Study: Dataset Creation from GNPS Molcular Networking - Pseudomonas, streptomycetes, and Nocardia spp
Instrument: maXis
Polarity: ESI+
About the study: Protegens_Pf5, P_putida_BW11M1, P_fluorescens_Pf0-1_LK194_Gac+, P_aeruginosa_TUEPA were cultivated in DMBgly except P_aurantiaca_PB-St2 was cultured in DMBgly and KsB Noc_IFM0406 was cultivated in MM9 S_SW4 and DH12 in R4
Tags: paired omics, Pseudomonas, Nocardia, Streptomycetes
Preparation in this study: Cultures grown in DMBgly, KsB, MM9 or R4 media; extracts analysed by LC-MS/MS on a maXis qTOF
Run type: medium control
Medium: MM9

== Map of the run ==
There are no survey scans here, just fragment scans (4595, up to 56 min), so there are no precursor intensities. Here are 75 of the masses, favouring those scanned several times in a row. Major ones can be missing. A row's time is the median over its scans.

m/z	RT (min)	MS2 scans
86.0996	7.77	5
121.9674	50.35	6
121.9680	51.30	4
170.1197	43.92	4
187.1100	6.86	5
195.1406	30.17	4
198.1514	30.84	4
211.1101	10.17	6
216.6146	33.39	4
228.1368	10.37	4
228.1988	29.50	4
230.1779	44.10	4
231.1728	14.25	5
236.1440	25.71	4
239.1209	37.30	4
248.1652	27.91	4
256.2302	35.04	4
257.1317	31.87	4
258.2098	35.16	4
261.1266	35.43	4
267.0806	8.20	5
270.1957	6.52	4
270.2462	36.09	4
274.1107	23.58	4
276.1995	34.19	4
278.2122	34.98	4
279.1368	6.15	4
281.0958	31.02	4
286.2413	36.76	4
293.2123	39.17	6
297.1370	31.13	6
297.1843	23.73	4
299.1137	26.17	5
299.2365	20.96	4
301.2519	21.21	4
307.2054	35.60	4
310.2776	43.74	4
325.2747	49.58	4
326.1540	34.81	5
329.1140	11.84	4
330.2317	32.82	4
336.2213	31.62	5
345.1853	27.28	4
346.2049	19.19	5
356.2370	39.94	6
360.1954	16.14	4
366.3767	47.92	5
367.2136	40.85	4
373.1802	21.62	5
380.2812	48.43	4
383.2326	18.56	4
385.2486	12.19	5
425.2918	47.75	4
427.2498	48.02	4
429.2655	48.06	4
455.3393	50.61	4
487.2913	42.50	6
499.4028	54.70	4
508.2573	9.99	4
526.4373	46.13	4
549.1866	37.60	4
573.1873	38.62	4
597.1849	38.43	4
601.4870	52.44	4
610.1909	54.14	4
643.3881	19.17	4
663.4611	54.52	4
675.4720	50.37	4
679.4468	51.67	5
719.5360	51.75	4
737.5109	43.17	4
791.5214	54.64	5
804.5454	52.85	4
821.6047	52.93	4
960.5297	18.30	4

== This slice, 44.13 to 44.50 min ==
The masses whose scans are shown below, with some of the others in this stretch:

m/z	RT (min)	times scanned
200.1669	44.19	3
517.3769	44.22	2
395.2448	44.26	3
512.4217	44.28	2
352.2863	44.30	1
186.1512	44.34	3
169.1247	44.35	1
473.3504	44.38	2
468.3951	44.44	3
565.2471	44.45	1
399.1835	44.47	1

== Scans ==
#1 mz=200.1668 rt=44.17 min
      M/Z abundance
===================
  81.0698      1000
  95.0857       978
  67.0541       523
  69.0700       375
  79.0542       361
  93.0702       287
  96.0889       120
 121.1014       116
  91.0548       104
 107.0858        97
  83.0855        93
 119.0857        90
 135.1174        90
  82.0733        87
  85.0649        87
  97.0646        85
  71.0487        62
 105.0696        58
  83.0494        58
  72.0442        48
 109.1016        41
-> The ion is C11H22NO2+.
Peaks:
67.0541: C5H7+ loss of C6H15NO2
69.0700: C5H9+ loss of C6H13NO2
71.0487: C4H7O+ loss of C7H15NO
72.0442: C3H6NO+ loss of C8H16O
79.0542: C6H7+
81.0698: C6H9+ loss of C5H13NO2
83.0494: C5H7O+ loss of C6H15NO
83.0855: C6H11+ loss of C5H11NO2
85.0649: C5H9O+ loss of C6H13NO
91.0548: C7H7+
93.0702: C7H9+
95.0857: C7H11+ loss of C4H11NO2
97.0646: C6H9O+ loss of C5H13NO
105.0696: C8H9+
107.0858: C8H11+
109.1016: C8H13+ loss of C3H9NO2
119.0857: C9H11+
121.1014: C9H13+
135.1174: C10H15+

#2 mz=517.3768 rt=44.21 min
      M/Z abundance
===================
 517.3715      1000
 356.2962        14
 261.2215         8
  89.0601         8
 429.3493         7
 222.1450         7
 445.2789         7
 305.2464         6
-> Best ion formula, uncertain: C26H54NaO8+. This ion alone may not settle the call.

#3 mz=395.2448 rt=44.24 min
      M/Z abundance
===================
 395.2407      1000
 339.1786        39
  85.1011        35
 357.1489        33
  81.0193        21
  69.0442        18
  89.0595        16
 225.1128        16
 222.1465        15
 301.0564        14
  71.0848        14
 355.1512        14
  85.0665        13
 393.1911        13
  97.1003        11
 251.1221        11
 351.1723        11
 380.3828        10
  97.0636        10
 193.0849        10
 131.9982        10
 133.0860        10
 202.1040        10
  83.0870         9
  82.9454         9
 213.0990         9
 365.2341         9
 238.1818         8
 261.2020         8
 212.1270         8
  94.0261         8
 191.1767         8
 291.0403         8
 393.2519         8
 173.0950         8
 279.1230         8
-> Precursor loses C4H8 to 339.1786. Low-mass fragments fit 133.0860 C6H13O3+, 89.0595 C4H9O2+, 85.1011 C6H13+, 69.0442 C3H5N2+. Possible markers: 133.0860 (polyethylene glycol unit), 89.0595 (polyethylene glycol unit).

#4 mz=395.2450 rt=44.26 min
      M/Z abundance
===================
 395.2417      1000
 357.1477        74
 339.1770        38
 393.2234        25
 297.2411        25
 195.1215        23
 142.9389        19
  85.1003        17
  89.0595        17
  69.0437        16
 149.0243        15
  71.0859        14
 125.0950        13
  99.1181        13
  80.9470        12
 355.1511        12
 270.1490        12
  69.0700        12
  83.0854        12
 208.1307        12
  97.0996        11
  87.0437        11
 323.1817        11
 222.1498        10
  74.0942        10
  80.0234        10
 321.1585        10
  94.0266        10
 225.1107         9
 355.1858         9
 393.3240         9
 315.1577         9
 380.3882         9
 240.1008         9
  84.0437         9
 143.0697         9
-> Low-mass fragments fit 89.0595 C4H9O2+, 87.0437 C4H7O2+, 83.0854 C6H11+, 71.0859 C5H11+, 69.0700 C5H9+. Possible markers: 89.0595 (polyethylene glycol unit).

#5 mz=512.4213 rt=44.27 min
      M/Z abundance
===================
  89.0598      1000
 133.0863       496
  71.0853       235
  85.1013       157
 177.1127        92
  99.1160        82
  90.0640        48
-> [M+NH4]+ of C26H54O8; a weak lead is Dodecylheptaglycol, CCCCCCCCCCCCOCCOCCOCCOCCOCCOCCOCCO or something close to it.
Peaks:
71.0853: C5H11+
85.1013: C6H13+
89.0598: C4H9O2+
99.1160: C7H15+
133.0863: C6H13O3+
177.1127: C8H17O4+

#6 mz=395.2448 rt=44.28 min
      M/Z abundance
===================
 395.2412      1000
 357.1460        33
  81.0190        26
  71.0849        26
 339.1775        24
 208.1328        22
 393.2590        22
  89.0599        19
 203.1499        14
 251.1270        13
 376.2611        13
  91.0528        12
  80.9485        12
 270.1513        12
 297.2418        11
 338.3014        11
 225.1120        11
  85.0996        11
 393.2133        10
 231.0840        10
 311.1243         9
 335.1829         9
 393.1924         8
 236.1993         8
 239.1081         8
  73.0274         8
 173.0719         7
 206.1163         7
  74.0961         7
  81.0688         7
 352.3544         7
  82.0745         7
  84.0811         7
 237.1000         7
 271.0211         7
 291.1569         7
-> Low-mass fragments fit 89.0599 C4H9O2+, 84.0811 C5H10N+, 74.0961 C4H12N+. Possible markers: 89.0599 (polyethylene glycol unit), 84.0811 (lysine or pipecolate immonium).

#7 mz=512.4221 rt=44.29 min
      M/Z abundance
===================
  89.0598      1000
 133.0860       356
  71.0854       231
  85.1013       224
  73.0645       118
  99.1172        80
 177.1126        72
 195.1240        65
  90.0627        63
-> [M+NH4]+ of C26H54O8; a weak lead is Dodecylheptaglycol, CCCCCCCCCCCCOCCOCCOCCOCCOCCOCCOCCO or something close to it. Likely class: Organooxygen compounds.
Peaks:
71.0854: C5H11+
73.0645: C4H9O+
85.1013: C6H13+
89.0598: C4H9O2+
99.1172: C7H15+
133.0860: C6H13O3+
177.1126: C8H17O4+

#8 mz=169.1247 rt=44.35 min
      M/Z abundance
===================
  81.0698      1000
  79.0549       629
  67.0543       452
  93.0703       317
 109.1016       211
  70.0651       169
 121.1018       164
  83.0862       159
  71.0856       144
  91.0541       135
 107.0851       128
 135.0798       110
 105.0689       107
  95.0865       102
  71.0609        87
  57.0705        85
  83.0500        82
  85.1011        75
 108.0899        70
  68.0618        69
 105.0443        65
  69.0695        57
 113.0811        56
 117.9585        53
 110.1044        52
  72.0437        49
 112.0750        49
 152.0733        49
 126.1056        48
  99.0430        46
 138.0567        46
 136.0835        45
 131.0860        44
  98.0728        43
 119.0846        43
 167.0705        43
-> Precursor loses C2H4O2 to 109.1016. Low-mass fragments fit 121.1018 C9H13+, 109.1016 C8H13+, 93.0703 C7H9+, 83.0862 C6H11+, 79.0549 C6H7+, 57.0705 C4H9+.

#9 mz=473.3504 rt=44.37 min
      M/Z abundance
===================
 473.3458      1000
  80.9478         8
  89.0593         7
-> Best ion formula, uncertain: C24H50NaO7+. This ion alone may not settle the call.

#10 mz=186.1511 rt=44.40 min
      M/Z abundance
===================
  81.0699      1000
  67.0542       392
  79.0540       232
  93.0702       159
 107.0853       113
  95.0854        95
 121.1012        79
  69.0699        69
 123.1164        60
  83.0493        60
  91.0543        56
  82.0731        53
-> The ion is C10H20NO2+.
Peaks:
67.0542: C5H7+ loss of C5H13NO2
69.0699: C5H9+ loss of C5H11NO2
79.0540: C6H7+
81.0699: C6H9+ loss of C4H11NO2
83.0493: C5H7O+ loss of C5H13NO
91.0543: C7H7+
93.0702: C7H9+
95.0854: C7H11+ loss of C3H9NO2
107.0853: C8H11+
121.1012: C9H13+
123.1164: C9H15+ loss of CH5NO2

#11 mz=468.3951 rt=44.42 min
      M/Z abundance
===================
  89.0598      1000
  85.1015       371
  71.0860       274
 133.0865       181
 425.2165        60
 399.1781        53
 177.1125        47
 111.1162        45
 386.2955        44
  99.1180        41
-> [M+NH4]+ of C24H50O7; a weak lead is Hexaethylene glycol monododecyl ether, CCCCCCCCCCCCOCCOCCOCCOCCOCCOCCO or something close to it.
Peaks:
71.0860: C5H11+
85.1015: C6H13+
111.1162: C8H15+

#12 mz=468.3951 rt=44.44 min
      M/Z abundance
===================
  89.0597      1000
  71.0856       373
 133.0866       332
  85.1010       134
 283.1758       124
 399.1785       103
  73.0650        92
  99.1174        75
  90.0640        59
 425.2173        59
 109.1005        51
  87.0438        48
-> [M+NH4]+ of C24H50O7; a weak lead is Hexaethylene glycol monododecyl ether, CCCCCCCCCCCCOCCOCCOCCOCCOCCOCCO or something close to it. Likely class: Organooxygen compounds.
Peaks:
71.0856: C5H11+
73.0650: C4H9O+
85.1010: C6H13+
87.0438: C4H7O2+
99.1174: C7H15+
109.1005: C8H13+
283.1758: C12H27O7+ loss of C12H27N

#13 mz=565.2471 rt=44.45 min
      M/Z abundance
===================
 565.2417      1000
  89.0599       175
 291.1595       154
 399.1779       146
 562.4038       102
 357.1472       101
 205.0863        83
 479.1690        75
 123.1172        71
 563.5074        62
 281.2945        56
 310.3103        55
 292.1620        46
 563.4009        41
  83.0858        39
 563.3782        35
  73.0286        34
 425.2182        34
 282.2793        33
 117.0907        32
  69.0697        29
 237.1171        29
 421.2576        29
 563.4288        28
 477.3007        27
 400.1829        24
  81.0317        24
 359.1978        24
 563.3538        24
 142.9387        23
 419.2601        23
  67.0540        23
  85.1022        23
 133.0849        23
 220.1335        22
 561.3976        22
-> Low-mass fragments fit 123.1172 C9H15+, 89.0599 C4H9O2+, 83.0858 C6H11+, 73.0286 C3H5O2+, 69.0697 C5H9+, 67.0540 C5H7+. Possible markers: 89.0599 (polyethylene glycol unit).

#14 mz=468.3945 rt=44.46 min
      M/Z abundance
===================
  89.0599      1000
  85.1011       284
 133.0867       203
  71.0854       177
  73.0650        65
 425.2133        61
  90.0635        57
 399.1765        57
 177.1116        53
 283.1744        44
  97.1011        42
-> [M+NH4]+ of C24H50O7; a weak lead is Hexaethylene glycol monododecyl ether, CCCCCCCCCCCCOCCOCCOCCOCCOCCOCCO or something close to it. Likely class: Organooxygen compounds.
Peaks:
71.0854: C5H11+
73.0650: C4H9O+
85.1011: C6H13+
97.1011: C7H13+
283.1744: C12H27O7+ loss of C12H27N

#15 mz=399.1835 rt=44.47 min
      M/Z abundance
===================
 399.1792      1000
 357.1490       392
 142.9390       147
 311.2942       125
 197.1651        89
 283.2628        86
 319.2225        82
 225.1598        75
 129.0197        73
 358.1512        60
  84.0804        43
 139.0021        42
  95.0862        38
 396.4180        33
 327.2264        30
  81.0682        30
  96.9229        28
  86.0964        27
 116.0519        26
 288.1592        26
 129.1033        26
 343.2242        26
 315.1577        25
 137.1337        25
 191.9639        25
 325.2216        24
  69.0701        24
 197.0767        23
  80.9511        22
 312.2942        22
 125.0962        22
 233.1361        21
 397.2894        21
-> Precursor loses SO3 to 319.2225. Low-mass fragments fit 125.0962 C8H13O+, 95.0862 C7H11+, 86.0964 C5H12N+, 84.0804 C5H10N+, 69.0701 C5H9+.

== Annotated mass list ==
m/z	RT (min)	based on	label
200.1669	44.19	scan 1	C11H22NO2+
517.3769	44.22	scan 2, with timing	probably [M+Na]+ of the molecule that gives 512.4217 (tentatively Dodecylheptaglycol or an isomer), usually a lab contaminant
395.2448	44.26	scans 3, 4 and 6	no label
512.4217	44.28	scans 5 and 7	tentatively Dodecylheptaglycol or an isomer, C26H54O8 [M+NH4]+, usually a lab contaminant
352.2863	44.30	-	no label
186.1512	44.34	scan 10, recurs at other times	C10H20NO2+ (perhaps background, or a peak's tail)
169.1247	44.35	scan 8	no label
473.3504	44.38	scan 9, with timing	probably [M+Na]+ of the molecule that gives 468.3951 (tentatively Hexaethylene glycol monododecyl ether or an isomer), usually a lab contaminant
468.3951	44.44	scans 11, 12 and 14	tentatively Hexaethylene glycol monododecyl ether or an isomer, C24H50O7 [M+NH4]+, usually a lab contaminant
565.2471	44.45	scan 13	no label
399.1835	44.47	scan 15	no label

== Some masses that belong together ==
- At 44.28 min, 2 masses probably come from one molecule, tentatively Dodecylheptaglycol or an isomer (C26H54O8), usually a lab contaminant: 512.4217 [M+NH4]+ and 517.3769 [M+Na]+.
- At 44.44 min, 2 masses probably come from one molecule, tentatively Hexaethylene glycol monododecyl ether or an isomer (C24H50O7), usually a lab contaminant: 468.3951 [M+NH4]+ and 473.3504 [M+Na]+.